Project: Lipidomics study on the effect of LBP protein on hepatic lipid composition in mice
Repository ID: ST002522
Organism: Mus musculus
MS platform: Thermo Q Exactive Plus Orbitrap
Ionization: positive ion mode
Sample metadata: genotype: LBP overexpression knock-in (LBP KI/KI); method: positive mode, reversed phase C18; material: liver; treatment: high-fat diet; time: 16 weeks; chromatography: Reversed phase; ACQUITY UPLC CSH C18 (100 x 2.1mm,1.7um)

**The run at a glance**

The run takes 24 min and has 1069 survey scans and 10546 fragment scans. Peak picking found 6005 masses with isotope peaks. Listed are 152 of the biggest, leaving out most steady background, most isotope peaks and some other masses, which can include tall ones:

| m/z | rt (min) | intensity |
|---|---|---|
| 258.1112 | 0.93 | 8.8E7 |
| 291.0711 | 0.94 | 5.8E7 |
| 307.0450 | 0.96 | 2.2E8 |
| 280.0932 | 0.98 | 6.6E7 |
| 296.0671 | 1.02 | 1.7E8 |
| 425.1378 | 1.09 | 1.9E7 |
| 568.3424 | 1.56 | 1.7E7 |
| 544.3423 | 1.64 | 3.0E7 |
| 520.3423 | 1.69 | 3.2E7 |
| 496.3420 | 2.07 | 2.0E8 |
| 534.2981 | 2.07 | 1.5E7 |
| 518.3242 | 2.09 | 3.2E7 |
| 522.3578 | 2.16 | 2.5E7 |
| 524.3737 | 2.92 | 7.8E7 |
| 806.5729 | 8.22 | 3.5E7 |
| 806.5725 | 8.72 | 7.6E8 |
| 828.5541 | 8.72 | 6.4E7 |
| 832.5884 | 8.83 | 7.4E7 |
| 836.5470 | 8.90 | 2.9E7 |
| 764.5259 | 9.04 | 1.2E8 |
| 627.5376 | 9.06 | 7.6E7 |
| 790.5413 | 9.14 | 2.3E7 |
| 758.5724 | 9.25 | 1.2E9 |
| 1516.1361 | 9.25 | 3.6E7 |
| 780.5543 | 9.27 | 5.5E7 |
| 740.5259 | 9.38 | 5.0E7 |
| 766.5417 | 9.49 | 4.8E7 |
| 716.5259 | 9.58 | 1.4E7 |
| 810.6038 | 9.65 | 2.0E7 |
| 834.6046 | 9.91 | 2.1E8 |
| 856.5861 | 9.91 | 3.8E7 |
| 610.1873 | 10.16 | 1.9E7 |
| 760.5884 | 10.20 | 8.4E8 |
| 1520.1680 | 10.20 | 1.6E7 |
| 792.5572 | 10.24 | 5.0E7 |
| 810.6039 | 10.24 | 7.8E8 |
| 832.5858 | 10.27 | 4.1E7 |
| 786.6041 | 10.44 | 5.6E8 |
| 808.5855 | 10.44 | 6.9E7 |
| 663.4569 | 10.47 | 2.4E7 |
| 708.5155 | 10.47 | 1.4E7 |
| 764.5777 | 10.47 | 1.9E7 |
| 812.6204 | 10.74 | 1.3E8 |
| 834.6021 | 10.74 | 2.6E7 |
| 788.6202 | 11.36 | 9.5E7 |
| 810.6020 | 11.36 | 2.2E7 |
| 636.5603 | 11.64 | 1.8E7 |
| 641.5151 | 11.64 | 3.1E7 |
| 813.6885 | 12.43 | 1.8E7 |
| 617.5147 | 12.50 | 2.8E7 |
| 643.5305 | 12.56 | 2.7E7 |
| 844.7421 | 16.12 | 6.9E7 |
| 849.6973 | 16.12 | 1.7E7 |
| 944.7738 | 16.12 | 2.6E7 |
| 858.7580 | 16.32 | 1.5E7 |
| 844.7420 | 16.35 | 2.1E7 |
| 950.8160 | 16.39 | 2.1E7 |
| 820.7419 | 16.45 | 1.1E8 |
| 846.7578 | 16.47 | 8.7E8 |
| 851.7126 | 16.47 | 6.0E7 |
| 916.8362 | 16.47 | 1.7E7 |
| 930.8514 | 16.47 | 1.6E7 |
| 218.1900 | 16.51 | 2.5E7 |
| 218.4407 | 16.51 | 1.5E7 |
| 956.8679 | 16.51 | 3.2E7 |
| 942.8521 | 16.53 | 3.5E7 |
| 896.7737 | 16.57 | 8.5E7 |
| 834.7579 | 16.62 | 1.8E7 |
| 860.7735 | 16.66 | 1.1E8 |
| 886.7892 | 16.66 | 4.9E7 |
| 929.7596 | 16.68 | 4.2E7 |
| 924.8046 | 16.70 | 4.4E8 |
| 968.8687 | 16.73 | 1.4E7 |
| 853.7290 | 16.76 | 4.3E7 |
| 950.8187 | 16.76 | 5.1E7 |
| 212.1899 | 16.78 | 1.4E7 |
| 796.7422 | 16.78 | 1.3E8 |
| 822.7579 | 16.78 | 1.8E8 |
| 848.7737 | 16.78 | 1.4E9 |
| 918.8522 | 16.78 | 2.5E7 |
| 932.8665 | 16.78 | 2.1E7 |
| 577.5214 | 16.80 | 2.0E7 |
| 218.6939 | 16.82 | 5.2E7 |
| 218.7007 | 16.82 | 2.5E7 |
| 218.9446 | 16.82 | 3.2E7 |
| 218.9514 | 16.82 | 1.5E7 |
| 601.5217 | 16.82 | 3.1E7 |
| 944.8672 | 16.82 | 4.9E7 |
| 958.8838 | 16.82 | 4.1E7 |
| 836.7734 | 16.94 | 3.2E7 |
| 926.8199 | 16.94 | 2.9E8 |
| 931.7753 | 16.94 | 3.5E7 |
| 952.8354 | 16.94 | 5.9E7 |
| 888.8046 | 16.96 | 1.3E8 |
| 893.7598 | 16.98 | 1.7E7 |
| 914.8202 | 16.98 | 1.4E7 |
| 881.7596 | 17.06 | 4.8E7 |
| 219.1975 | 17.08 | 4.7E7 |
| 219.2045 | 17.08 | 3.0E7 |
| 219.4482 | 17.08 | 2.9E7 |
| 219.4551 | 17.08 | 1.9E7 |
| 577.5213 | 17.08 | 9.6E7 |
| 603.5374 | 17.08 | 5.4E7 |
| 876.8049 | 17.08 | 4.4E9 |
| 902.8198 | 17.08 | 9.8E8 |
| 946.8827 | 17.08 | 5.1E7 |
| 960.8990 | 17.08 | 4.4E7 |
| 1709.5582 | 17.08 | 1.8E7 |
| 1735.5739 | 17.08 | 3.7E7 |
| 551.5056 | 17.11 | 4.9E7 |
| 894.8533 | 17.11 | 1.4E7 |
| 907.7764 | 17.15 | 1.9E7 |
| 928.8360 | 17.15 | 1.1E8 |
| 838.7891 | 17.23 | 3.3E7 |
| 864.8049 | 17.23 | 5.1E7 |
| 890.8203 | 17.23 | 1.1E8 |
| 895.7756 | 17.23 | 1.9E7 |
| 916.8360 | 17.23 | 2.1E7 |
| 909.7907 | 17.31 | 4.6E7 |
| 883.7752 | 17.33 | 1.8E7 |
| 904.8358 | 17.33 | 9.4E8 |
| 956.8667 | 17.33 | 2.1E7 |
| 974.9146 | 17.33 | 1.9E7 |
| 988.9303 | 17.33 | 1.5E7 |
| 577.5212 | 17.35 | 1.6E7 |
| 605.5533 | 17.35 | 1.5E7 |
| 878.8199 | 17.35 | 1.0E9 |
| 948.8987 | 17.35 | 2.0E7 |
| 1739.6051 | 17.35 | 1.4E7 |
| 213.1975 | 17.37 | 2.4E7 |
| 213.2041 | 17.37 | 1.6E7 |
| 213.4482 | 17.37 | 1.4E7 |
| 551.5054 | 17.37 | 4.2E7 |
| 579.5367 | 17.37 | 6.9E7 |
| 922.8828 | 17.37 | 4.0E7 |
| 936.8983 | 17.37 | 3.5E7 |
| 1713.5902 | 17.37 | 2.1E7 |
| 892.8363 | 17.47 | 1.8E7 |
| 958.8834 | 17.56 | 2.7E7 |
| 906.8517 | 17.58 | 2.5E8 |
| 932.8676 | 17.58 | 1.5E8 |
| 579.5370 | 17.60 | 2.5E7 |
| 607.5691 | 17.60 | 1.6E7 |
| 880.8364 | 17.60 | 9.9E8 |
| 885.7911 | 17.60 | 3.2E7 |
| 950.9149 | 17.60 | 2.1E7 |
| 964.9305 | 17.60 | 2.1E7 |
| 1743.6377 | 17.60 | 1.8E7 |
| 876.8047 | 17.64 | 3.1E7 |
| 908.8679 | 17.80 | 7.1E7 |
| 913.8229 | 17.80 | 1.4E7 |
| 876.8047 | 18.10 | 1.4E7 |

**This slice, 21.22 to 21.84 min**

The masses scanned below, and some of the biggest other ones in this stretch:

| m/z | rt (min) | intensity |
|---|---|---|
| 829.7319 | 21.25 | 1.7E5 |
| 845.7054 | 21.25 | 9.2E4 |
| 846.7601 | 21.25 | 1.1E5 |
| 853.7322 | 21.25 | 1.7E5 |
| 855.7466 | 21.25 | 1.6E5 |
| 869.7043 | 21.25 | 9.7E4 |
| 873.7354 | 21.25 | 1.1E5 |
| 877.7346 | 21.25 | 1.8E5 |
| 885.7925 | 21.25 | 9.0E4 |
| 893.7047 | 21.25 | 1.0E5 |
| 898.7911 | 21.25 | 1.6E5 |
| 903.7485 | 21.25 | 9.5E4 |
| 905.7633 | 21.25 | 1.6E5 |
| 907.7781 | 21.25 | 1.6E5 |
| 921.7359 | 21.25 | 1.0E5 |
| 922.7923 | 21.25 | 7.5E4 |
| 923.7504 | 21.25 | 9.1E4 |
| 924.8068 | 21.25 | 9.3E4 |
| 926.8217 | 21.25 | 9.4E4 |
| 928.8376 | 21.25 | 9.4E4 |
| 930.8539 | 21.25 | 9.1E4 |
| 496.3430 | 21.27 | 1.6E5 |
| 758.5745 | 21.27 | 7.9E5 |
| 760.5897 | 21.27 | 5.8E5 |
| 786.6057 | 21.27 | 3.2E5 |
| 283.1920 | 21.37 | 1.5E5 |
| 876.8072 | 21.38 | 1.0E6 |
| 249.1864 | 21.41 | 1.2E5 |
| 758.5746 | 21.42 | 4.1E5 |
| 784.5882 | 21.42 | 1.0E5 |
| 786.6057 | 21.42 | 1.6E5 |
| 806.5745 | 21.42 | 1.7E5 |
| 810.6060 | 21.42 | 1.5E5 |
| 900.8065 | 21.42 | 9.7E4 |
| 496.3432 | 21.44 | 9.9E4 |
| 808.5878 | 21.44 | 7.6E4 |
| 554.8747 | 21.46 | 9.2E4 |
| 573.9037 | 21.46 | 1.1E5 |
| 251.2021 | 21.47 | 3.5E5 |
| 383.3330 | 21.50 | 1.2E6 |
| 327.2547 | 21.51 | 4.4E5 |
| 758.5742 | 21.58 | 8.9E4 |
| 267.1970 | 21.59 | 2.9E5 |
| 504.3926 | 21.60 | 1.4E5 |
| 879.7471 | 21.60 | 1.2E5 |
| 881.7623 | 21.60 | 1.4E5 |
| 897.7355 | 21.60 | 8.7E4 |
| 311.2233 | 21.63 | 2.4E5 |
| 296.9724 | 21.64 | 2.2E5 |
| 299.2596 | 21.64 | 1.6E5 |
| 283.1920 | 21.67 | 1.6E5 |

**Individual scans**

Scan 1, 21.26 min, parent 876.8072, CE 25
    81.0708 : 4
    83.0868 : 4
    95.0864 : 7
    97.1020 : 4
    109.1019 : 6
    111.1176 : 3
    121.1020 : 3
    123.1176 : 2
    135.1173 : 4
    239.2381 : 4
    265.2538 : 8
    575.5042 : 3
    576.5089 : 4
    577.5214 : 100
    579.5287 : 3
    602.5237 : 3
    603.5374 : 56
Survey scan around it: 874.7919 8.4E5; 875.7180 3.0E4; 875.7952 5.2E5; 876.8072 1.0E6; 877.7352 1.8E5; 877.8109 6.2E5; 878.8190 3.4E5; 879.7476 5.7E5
triacylglycerol; TG 52:2; C55H102O6; [M+NH4]+.
Peak formulas, by exact mass:
  81.0708 = C6H9+
  83.0868 = C6H11+
  95.0864 = C7H11+
  109.1019 = C8H13+
  265.2538 = C18H33O+
  603.5374 = C39H71O4+

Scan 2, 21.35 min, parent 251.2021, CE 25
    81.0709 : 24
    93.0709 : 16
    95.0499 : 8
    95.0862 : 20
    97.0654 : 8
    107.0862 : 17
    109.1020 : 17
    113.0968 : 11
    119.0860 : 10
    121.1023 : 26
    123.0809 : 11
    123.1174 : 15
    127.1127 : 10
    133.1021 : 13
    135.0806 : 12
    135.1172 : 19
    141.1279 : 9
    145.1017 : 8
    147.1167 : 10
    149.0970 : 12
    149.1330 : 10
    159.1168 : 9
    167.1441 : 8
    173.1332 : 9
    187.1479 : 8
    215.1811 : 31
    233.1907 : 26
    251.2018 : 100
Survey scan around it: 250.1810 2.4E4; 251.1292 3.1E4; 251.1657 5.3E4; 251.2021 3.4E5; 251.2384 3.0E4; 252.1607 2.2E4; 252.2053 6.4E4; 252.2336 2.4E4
Composition C16H27O2+; not identified further. (p = 1.00).
Peak formulas, by exact mass:
  81.0709 = C6H9+ (loss of C10H18O2)
  93.0709 = C7H9+ (loss of C9H18O2)
  95.0499 = C6H7O+ (loss of C10H20O)
  95.0862 = C7H11+ (loss of C9H16O2)
  97.0654 = C6H9O+ (loss of C10H18O)
  107.0862 = C8H11+ (loss of C8H16O2)
  109.1020 = C8H13+ (loss of C8H14O2)
  113.0968 = C7H13O+ (loss of C9H14O)
  119.0860 = C9H11+ (loss of C7H16O2)
  121.1023 = C9H13+ (loss of C7H14O2)
  123.0809 = C8H11O+ (loss of C8H16O)
  123.1174 = C9H15+ (loss of C7H12O2)
  127.1127 = C8H15O+ (loss of C8H12O)
  133.1021 = C10H13+ (loss of C6H14O2)
  135.0806 = C9H11O+ (loss of C7H16O)
  135.1172 = C10H15+ (loss of C6H12O2)
  141.1279 = C9H17O+ (loss of C7H10O)
  149.0970 = C10H13O+ (loss of C6H14O)
  149.1330 = C11H17+ (loss of C5H10O2)
  167.1441 = C11H19O+ (loss of C5H8O)
  173.1332 = C13H17+
  215.1811 = C16H23+ (loss of 2 H2O)
  251.2018 = C16H27O2+ precursor

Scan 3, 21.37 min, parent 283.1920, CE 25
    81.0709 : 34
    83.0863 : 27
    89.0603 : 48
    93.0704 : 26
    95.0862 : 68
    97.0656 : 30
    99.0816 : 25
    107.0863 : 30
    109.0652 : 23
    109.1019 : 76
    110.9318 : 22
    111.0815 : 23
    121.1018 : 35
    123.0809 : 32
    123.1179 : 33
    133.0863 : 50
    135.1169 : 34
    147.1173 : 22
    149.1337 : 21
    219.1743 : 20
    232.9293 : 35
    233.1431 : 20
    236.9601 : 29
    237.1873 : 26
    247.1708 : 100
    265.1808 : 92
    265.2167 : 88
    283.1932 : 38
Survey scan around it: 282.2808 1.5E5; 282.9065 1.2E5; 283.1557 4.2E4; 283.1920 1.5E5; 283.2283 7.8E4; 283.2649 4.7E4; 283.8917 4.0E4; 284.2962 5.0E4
Composition C16H27O4+; not identified further. (p = 0.99).
Peak formulas, by exact mass:
  81.0709 = C6H9+
  83.0863 = C6H11+
  93.0704 = C7H9+ (loss of C9H18O4)
  95.0862 = C7H11+ (loss of C9H16O4)
  97.0656 = C6H9O+ (loss of C10H18O3)
  99.0816 = C6H11O+ (loss of C10H16O3)
  107.0863 = C8H11+ (loss of C8H16O4)
  109.0652 = C7H9O+ (loss of C9H18O3)
  109.1019 = C8H13+ (loss of C8H14O4)
  111.0815 = C7H11O+ (loss of C9H16O3)
  121.1018 = C9H13+ (loss of C7H14O4)
  123.0809 = C8H11O+ (loss of C8H16O3)
  123.1179 = C9H15+ (loss of C7H12O4)
  147.1173 = C11H15+ (loss of C5H12O4)
  149.1337 = C11H17+ (loss of C5H10O4)
  237.1873 = C15H25O2+ (loss of CH2O2)
  247.1708 = C16H23O2+ (loss of 2 H2O)
  283.1932 = C16H27O4+ precursor

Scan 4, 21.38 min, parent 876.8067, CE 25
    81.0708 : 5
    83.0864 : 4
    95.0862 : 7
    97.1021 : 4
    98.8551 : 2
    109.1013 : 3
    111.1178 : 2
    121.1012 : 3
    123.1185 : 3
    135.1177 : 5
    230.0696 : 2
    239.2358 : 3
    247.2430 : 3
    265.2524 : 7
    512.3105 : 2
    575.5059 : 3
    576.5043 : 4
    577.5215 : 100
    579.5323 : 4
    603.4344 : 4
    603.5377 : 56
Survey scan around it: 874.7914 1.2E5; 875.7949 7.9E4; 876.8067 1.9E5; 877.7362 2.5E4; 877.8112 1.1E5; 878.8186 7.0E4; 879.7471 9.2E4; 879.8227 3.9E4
[M+NH4]+ of TG 52:2, C55H102O6 (rule-based lipid annotation).
Peak formulas, by exact mass:
  81.0708 = C6H9+
  95.0862 = C7H11+
  97.1021 = C7H13+
  135.1177 = C10H15+
  577.5215 = C37H69O4+
  603.5377 = C39H71O4+

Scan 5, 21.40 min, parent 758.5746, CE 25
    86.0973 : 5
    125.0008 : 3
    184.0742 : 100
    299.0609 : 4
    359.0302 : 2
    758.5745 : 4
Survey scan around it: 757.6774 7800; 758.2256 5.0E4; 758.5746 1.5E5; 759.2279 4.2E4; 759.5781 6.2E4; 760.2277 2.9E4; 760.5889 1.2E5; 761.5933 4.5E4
Fragments are those of a phosphatidylcholine. Mass fits PC 34:2, C42H80NO8P, as [M+H]+.
Peak formulas, by exact mass:
  86.0973 = C5H12N+
  184.0742 = C5H15NO4P+
  758.5745 = C42H81NO8P+ precursor

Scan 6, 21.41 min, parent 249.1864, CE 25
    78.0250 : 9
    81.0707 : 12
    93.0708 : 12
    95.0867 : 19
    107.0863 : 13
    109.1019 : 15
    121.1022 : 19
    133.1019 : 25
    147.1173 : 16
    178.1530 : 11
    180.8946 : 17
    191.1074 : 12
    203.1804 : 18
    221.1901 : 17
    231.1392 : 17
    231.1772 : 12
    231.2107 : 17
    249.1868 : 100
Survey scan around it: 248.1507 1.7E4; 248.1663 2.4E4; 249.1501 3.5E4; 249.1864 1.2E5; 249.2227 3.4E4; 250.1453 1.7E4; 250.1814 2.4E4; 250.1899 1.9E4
Composition C16H25O2+; not identified further. (p = 0.99).
Peak formulas, by exact mass:
  81.0707 = C6H9+ (loss of C10H16O2)
  93.0708 = C7H9+ (loss of C9H16O2)
  95.0867 = C7H11+ (loss of C9H14O2)
  107.0863 = C8H11+ (loss of C8H14O2)
  109.1019 = C8H13+ (loss of C8H12O2)
  121.1022 = C9H13+ (loss of C7H12O2)
  133.1019 = C10H13+ (loss of C6H12O2)
  147.1173 = C11H15+ (loss of C5H10O2)
  191.1074 = C12H15O2+ (loss of C4H10)
  203.1804 = C15H23+ (loss of CH2O2)
  231.1772 = C16H23O+ (loss of H2O)
  249.1868 = C16H25O2+ precursor

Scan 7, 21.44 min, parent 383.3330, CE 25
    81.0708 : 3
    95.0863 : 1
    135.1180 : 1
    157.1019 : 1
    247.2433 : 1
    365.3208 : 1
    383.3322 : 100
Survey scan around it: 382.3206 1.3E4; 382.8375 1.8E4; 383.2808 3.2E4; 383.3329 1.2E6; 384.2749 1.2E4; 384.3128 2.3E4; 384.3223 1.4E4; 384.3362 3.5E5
Likely formula C27H42O ([M+H]+, ion C27H43O+). (p = 0.80).
Peak formulas, by exact mass:
  81.0708 = C6H9+
  95.0863 = C7H11+
  135.1180 = C10H15+
  157.1019 = C12H13+
  247.2433 = C18H31+ (loss of C9H12O)
  383.3322 = C27H43O+ precursor
Candidates, with the chance of each:
  3,5-cholestadien-7-one, CC(C)CCCC(C)C1CCC2C3C(=O)C=C4C=CCCC4(C)C3CCC12C as [M+H]+, p=51%
  CC(C)CCCC(C)C1CCC2C3=CC=C4CC(=O)CCC4(C)C3CCC21C as [M+H]+, p=13%
  7-Oxocholesterol, CC(C)CCCC(C)C1CCC2C3C(=O)C=C4CC(O)CCC4(C)C3CCC12C as [M+H-H2O]+, p=4%
  CC(C)CCCC(C)C1CCC2C3C(C=O)=C4C=CCCC4(C)C3CCC12C as [M+H]+, p=4%
  something else, p=28%

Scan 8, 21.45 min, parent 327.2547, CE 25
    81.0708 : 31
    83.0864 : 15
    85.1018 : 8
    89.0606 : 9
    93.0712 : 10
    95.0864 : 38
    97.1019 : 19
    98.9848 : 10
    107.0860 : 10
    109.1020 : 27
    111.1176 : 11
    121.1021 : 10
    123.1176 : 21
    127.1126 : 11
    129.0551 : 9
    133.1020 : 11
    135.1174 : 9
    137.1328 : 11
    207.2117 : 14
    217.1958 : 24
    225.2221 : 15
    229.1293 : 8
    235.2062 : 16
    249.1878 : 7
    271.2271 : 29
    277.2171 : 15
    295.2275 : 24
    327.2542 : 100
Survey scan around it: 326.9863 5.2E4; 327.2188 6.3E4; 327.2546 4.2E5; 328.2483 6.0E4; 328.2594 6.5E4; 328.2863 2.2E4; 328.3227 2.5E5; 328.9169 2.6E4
Composition C19H35O4+; not identified further. (p = 0.98).
Peak formulas, by exact mass:
  81.0708 = C6H9+
  83.0864 = C6H11+
  85.1018 = C6H13+
  93.0712 = C7H9+
  95.0864 = C7H11+
  97.1019 = C7H13+
  107.0860 = C8H11+
  109.1020 = C8H13+
  111.1176 = C8H15+
  121.1021 = C9H13+
  123.1176 = C9H15+
  127.1126 = C8H15O+
  129.0551 = C6H9O3+ (loss of C13H26O)
  133.1020 = C10H13+
  135.1174 = C10H15+ (loss of C9H20O4)
  137.1328 = C10H17+ (loss of C9H18O4)
  207.2117 = C15H27+ (loss of C4H8O4)
  249.1878 = C16H25O2+
  327.2542 = C19H35O4+ precursor

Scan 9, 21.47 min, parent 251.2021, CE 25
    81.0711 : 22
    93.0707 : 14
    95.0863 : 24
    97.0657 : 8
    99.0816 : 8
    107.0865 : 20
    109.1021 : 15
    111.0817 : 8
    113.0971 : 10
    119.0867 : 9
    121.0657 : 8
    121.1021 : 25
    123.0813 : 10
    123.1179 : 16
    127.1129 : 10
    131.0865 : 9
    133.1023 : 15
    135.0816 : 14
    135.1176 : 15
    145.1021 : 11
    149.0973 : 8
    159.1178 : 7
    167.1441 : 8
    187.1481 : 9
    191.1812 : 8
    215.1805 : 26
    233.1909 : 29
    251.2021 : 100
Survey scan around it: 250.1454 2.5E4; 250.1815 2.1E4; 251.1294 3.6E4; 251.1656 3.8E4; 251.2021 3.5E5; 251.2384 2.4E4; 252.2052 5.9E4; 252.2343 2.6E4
Composition C16H27O2+; not identified further. (p = 1.00).
Peak formulas, by exact mass:
  81.0711 = C6H9+ (loss of C10H18O2)
  93.0707 = C7H9+ (loss of C9H18O2)
  95.0863 = C7H11+ (loss of C9H16O2)
  97.0657 = C6H9O+ (loss of C10H18O)
  99.0816 = C6H11O+ (loss of C10H16O)
  107.0865 = C8H11+ (loss of C8H16O2)
  109.1021 = C8H13+ (loss of C8H14O2)
  111.0817 = C7H11O+ (loss of C9H16O)
  113.0971 = C7H13O+ (loss of C9H14O)
  119.0867 = C9H11+ (loss of C7H16O2)
  121.0657 = C8H9O+ (loss of C8H18O)
  121.1021 = C9H13+ (loss of C7H14O2)
  123.0813 = C8H11O+ (loss of C8H16O)
  123.1179 = C9H15+ (loss of C7H12O2)
  127.1129 = C8H15O+ (loss of C8H12O)
  131.0865 = C10H11+
  133.1023 = C10H13+ (loss of C6H14O2)
  135.0816 = C9H11O+ (loss of C7H16O)
  135.1176 = C10H15+ (loss of C6H12O2)
  149.0973 = C10H13O+ (loss of C6H14O)
  167.1441 = C11H19O+ (loss of C5H8O)
  191.1812 = C14H23+ (loss of C2H4O2)
  215.1805 = C16H23+ (loss of 2 H2O)
  251.2021 = C16H27O2+ precursor

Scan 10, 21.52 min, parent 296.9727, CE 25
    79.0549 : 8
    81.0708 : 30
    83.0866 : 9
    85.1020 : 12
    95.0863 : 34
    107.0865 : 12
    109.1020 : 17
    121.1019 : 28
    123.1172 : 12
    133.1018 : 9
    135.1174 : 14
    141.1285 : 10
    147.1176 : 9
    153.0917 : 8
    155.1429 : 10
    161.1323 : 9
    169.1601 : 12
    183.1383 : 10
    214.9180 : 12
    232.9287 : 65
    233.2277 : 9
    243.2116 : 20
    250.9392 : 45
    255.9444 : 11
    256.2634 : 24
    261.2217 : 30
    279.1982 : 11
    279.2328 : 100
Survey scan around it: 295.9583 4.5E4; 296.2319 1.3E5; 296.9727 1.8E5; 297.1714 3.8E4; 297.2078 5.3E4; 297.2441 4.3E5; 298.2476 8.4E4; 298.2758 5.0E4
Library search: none. No formula scored well. Fragments with one fitting formula: 95.0863 C7H11+, 85.1020 C6H13+, 83.0866 C6H11+, 81.0708 C6H9+, 79.0549 C6H7+. The spectrum may be mixed.

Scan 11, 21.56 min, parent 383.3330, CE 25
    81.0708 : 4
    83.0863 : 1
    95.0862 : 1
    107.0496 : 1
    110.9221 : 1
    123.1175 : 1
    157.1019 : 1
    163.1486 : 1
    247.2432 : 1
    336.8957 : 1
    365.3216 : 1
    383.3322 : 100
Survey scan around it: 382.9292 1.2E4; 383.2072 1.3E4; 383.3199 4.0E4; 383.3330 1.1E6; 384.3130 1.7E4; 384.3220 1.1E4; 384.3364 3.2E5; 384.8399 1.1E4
Composition C27H43O+; not identified further. (p = 1.00).
Peak formulas, by exact mass:
  81.0708 = C6H9+
  83.0863 = C6H11+
  95.0862 = C7H11+
  107.0496 = C7H7O+
  123.1175 = C9H15+
  157.1019 = C12H13+
  163.1486 = C12H19+
  247.2432 = C18H31+ (loss of C9H12O)
  383.3322 = C27H43O+ precursor

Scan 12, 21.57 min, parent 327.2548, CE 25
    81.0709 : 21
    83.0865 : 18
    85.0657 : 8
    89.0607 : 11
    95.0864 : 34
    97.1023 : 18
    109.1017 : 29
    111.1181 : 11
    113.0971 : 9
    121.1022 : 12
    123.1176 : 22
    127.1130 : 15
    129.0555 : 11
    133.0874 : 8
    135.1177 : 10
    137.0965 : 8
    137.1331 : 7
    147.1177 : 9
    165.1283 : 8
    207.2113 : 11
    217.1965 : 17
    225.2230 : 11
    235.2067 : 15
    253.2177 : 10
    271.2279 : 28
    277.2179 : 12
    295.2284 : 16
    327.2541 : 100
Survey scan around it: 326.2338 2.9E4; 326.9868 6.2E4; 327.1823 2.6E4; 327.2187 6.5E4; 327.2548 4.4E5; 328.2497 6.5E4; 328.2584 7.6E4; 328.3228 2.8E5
Composition C19H35O4+; not identified further. (p = 0.97).
Peak formulas, by exact mass:
  81.0709 = C6H9+
  83.0865 = C6H11+
  85.0657 = C5H9O+
  95.0864 = C7H11+
  97.1023 = C7H13+
  109.1017 = C8H13+
  111.1181 = C8H15+
  113.0971 = C7H13O+
  121.1022 = C9H13+
  123.1176 = C9H15+
  127.1130 = C8H15O+
  129.0555 = C6H9O3+ (loss of C13H26O)
  135.1177 = C10H15+ (loss of C9H20O4)
  137.0965 = C9H13O+ (loss of C10H22O3)
  137.1331 = C10H17+ (loss of C9H18O4)
  147.1177 = C11H15+
  165.1283 = C11H17O+ (loss of C8H18O3)
  217.1965 = C16H25+
  225.2230 = C15H29O+ (loss of C4H6O3)
  235.2067 = C16H27O+ (loss of C3H8O3)
  253.2177 = C16H29O2+ (loss of C3H6O2)
  277.2179 = C18H29O2+
  295.2284 = C18H31O3+ (loss of CH4O)
  327.2541 = C19H35O4+ precursor

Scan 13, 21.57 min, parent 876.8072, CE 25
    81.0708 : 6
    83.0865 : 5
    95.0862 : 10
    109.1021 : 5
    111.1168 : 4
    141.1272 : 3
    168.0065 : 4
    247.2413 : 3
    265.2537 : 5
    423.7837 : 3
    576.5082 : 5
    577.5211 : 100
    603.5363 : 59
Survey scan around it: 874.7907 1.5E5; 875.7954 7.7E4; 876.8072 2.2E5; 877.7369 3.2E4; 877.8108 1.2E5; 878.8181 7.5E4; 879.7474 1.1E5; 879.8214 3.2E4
Lipid: TG 52:2 (C55H102O6, [M+NH4]+).
Peak formulas, by exact mass:
  81.0708 = C6H9+
  83.0865 = C6H11+
  95.0862 = C7H11+
  109.1021 = C8H13+
  265.2537 = C18H33O+

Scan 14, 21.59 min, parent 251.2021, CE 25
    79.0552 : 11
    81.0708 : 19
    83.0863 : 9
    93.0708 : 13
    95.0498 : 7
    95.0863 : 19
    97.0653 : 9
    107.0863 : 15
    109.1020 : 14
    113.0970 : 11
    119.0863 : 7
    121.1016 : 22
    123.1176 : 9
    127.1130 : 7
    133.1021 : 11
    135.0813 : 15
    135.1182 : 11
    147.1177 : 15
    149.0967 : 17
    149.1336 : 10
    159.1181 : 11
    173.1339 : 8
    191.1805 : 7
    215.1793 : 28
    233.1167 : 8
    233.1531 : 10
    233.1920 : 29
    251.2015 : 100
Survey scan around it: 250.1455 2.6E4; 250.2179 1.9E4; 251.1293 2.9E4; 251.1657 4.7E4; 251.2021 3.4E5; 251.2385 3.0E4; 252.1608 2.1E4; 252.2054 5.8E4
Composition C16H27O2+; not identified further. (p = 1.00).
Peak formulas, by exact mass:
  79.0552 = C6H7+ (loss of C10H20O2)
  81.0708 = C6H9+ (loss of C10H18O2)
  83.0863 = C6H11+ (loss of C10H16O2)
  93.0708 = C7H9+ (loss of C9H18O2)
  95.0498 = C6H7O+ (loss of C10H20O)
  95.0863 = C7H11+ (loss of C9H16O2)
  97.0653 = C6H9O+ (loss of C10H18O)
  107.0863 = C8H11+ (loss of C8H16O2)
  109.1020 = C8H13+ (loss of C8H14O2)
  113.0970 = C7H13O+ (loss of C9H14O)
  119.0863 = C9H11+ (loss of C7H16O2)
  121.1016 = C9H13+ (loss of C7H14O2)
  123.1176 = C9H15+ (loss of C7H12O2)
  127.1130 = C8H15O+ (loss of C8H12O)
  133.1021 = C10H13+ (loss of C6H14O2)
  135.0813 = C9H11O+ (loss of C7H16O)
  135.1182 = C10H15+ (loss of C6H12O2)
  147.1177 = C11H15+ (loss of C5H12O2)
  149.0967 = C10H13O+ (loss of C6H14O)
  149.1336 = C11H17+ (loss of C5H10O2)
  173.1339 = C13H17+
  191.1805 = C14H23+ (loss of C2H4O2)
  233.1920 = C16H25O+ (loss of H2O)
  251.2015 = C16H27O2+ precursor

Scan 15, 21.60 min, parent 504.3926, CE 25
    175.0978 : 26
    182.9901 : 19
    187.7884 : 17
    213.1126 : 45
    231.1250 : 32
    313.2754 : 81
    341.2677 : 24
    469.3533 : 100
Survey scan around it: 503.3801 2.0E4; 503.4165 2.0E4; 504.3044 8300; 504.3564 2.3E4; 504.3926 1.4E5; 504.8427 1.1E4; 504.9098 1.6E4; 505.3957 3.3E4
Composition C27H54NO7+; not identified further. A better scan would help confirm this.

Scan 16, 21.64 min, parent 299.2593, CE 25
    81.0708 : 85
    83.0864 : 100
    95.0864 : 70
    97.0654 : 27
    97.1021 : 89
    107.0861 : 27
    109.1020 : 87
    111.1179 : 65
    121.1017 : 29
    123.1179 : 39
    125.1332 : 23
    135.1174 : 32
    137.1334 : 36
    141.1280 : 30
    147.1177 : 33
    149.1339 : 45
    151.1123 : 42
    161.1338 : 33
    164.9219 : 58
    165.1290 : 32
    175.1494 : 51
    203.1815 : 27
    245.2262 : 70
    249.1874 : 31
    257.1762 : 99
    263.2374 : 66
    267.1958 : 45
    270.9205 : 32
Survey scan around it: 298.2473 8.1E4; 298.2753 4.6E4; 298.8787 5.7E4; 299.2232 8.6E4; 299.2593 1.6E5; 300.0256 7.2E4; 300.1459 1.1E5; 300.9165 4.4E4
Composition C18H35O3+; not identified further. (p = 0.99).
Peak formulas, by exact mass:
  81.0708 = C6H9+
  83.0864 = C6H11+
  95.0864 = C7H11+
  97.0654 = C6H9O+
  97.1021 = C7H13+
  107.0861 = C8H11+
  109.1020 = C8H13+ (loss of C10H22O3)
  111.1179 = C8H15+ (loss of C10H20O3)
  121.1017 = C9H13+
  123.1179 = C9H15+ (loss of C9H20O3)
  125.1332 = C9H17+ (loss of C9H18O3)
  135.1174 = C10H15+
  137.1334 = C10H17+ (loss of C8H18O3)
  141.1280 = C9H17O+ (loss of C9H18O2)
  147.1177 = C11H15+
  149.1339 = C11H17+
  151.1123 = C10H15O+
  161.1338 = C12H17+
  203.1815 = C15H23+
Candidates for C18H34O3 [M+H]+, with the chance of each:
  FA 18:1+1O, CCCCCCCCC1OC1CCCCCCCC(=O)O, p=8%
  something else, p=92%

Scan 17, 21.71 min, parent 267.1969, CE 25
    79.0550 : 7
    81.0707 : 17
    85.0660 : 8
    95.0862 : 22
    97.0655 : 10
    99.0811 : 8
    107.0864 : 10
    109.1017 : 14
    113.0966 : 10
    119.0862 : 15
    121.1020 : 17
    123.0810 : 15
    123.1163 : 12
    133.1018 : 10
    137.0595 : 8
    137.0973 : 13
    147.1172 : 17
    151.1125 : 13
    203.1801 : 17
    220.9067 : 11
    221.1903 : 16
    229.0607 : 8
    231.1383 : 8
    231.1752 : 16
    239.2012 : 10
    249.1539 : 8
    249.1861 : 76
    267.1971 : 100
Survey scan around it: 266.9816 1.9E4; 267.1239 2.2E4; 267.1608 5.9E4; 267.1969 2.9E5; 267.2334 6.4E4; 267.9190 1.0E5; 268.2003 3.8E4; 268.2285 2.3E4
Level 3: related to FA 18:2;O, with -C2H6 (-30.0470 Da). (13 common, 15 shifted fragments) That gives C16H26O3 ([M+H]+). Treat the relationship as a lead only.
Peak formulas, by exact mass:
  79.0550 = C6H7+ (loss of C10H20O3)
  81.0707 = C6H9+ (loss of C10H18O3)
  95.0862 = C7H11+ (loss of C9H16O3)
  97.0655 = C6H9O+ (loss of C10H18O2)
  99.0811 = C6H11O+ (loss of C10H16O2)
  107.0864 = C8H11+ (loss of C8H16O3)
  109.1017 = C8H13+ (loss of C8H14O3)
  119.0862 = C9H11+ (loss of C7H16O3)
  121.1020 = C9H13+ (loss of C7H14O3)
  123.0810 = C8H11O+ (loss of C8H16O2)
  133.1018 = C10H13+ (loss of C6H14O3)
  137.0973 = C9H13O+ (loss of C7H14O2)
  147.1172 = C11H15+ (loss of C5H12O3)
  151.1125 = C10H15O+ (loss of C6H12O2)
  249.1861 = C16H25O2+ (loss of H2O)
  267.1971 = C16H27O3+ precursor

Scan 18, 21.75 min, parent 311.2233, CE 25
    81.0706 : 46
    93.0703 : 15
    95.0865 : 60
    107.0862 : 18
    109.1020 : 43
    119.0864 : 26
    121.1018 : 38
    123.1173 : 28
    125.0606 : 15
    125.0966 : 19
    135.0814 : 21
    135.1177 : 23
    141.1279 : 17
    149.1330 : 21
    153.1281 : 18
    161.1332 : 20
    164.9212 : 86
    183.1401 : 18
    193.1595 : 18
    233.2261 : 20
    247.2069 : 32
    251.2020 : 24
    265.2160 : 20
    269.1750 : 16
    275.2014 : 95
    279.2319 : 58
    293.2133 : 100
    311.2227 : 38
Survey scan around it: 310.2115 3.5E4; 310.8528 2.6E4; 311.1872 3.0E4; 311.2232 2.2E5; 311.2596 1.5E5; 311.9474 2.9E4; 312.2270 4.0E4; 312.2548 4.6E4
Composition C18H31O4+; not identified further. (p = 0.97).
Peak formulas, by exact mass:
  81.0706 = C6H9+
  93.0703 = C7H9+
  95.0865 = C7H11+
  107.0862 = C8H11+
  109.1020 = C8H13+
  119.0864 = C9H11+ (loss of C9H20O4)
  121.1018 = C9H13+ (loss of C9H18O4)
  123.1173 = C9H15+ (loss of C9H16O4)
  125.0606 = C7H9O2+ (loss of C11H22O2)
  125.0966 = C8H13O+ (loss of C10H18O3)
  135.0814 = C9H11O+ (loss of C9H20O3)
  135.1177 = C10H15+ (loss of C8H16O4)
  141.1279 = C9H17O+ (loss of C9H14O3)
  149.1330 = C11H17+ (loss of C7H14O4)
  153.1281 = C10H17O+ (loss of C8H14O3)
  161.1332 = C12H17+ (loss of C6H14O4)
  183.1401 = C11H19O2+ (loss of C7H12O2)
  193.1595 = C13H21O+ (loss of C5H10O3)
  247.2069 = C17H27O+ (loss of CH2O2 + H2O)
  251.2020 = C16H27O2+ (loss of C2H4O2)
  293.2133 = C18H29O3+ (loss of H2O)
  311.2227 = C18H31O4+ precursor

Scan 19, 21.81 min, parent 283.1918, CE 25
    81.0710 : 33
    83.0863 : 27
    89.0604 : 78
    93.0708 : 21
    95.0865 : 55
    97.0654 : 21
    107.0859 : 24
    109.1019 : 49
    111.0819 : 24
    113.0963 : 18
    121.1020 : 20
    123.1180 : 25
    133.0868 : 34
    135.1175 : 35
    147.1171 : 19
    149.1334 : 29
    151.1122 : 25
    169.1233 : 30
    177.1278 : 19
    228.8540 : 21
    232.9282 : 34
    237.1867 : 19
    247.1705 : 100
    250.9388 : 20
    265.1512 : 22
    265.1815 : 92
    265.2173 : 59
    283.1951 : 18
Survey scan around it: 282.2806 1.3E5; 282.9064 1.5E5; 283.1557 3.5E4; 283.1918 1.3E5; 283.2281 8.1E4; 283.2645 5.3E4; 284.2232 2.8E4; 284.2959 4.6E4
Composition C16H27O4+; not identified further. (p = 0.99).
Peak formulas, by exact mass:
  81.0710 = C6H9+
  83.0863 = C6H11+
  93.0708 = C7H9+ (loss of C9H18O4)
  95.0865 = C7H11+ (loss of C9H16O4)
  97.0654 = C6H9O+ (loss of C10H18O3)
  107.0859 = C8H11+ (loss of C8H16O4)
  109.1019 = C8H13+ (loss of C8H14O4)
  111.0819 = C7H11O+ (loss of C9H16O3)
  113.0963 = C7H13O+ (loss of C9H14O3)
  121.1020 = C9H13+ (loss of C7H14O4)
  123.1180 = C9H15+ (loss of C7H12O4)
  135.1175 = C10H15+ (loss of C6H12O4)
  149.1334 = C11H17+ (loss of C5H10O4)
  151.1122 = C10H15O+ (loss of C6H12O3)
  169.1233 = C10H17O2+ (loss of C6H10O2)
  237.1867 = C15H25O2+ (loss of CH2O2)
  247.1705 = C16H23O2+ (loss of 2 H2O)
  265.1815 = C16H25O3+ (loss of H2O)
  283.1951 = C16H27O4+ precursor

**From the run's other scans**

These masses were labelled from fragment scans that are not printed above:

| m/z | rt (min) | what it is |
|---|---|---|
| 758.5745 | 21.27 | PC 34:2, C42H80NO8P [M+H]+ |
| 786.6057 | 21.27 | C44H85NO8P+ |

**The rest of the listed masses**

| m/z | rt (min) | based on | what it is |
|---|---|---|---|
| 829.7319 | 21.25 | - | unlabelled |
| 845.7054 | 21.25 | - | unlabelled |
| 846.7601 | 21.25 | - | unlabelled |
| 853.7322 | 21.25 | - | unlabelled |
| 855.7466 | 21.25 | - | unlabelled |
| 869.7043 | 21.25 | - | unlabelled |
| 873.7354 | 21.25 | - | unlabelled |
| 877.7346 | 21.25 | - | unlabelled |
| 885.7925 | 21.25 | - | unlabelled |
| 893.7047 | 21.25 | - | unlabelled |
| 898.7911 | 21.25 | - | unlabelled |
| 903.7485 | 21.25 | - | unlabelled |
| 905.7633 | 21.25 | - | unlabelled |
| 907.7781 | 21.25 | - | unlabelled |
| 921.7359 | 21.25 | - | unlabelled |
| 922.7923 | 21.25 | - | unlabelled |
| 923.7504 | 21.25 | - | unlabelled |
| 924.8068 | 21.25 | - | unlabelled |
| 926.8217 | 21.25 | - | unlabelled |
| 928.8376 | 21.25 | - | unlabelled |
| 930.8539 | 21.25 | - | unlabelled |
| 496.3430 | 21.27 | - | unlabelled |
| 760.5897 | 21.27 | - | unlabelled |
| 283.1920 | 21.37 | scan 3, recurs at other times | C16H27O4+ (perhaps background, or a peak's tail) |
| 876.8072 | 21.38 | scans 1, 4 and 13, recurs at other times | TG 52:2, C55H102O6 [M+NH4]+ (perhaps background, or a peak's tail) |
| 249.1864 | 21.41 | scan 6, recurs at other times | C16H25O2+ (perhaps background, or a peak's tail) |
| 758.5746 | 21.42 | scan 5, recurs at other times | PC 34:2, C42H80NO8P [M+H]+ (perhaps background, or a peak's tail) |
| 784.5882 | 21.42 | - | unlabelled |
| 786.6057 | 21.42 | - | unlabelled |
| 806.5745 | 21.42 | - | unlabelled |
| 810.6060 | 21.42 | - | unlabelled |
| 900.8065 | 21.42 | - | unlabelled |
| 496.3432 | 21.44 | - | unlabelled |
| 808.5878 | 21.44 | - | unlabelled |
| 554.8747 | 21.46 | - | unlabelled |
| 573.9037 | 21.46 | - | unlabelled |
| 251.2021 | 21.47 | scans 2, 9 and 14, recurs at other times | C16H27O2+ (perhaps background, or a peak's tail) |
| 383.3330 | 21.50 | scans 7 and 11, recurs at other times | probably C27H42O [M+H]+ (perhaps background, or a peak's tail) |
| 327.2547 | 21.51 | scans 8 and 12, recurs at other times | C19H35O4+ (perhaps background, or a peak's tail) |
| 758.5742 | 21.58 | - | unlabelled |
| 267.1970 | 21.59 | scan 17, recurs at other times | probably C16H26O3 [M+H]+ (perhaps background, or a peak's tail) |
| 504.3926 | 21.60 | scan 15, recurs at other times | probably C27H54NO7+ (perhaps background, or a peak's tail) |
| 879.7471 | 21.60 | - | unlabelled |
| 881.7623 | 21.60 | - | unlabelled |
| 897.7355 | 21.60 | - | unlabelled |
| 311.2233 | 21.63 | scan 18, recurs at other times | C18H31O4+ (perhaps background, or a peak's tail) |
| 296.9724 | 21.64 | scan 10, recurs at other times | unlabelled (perhaps background, or a peak's tail) |
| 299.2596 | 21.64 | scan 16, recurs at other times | C18H35O3+ (perhaps background, or a peak's tail) |
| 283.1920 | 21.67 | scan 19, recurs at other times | C16H27O4+ (perhaps background, or a peak's tail) |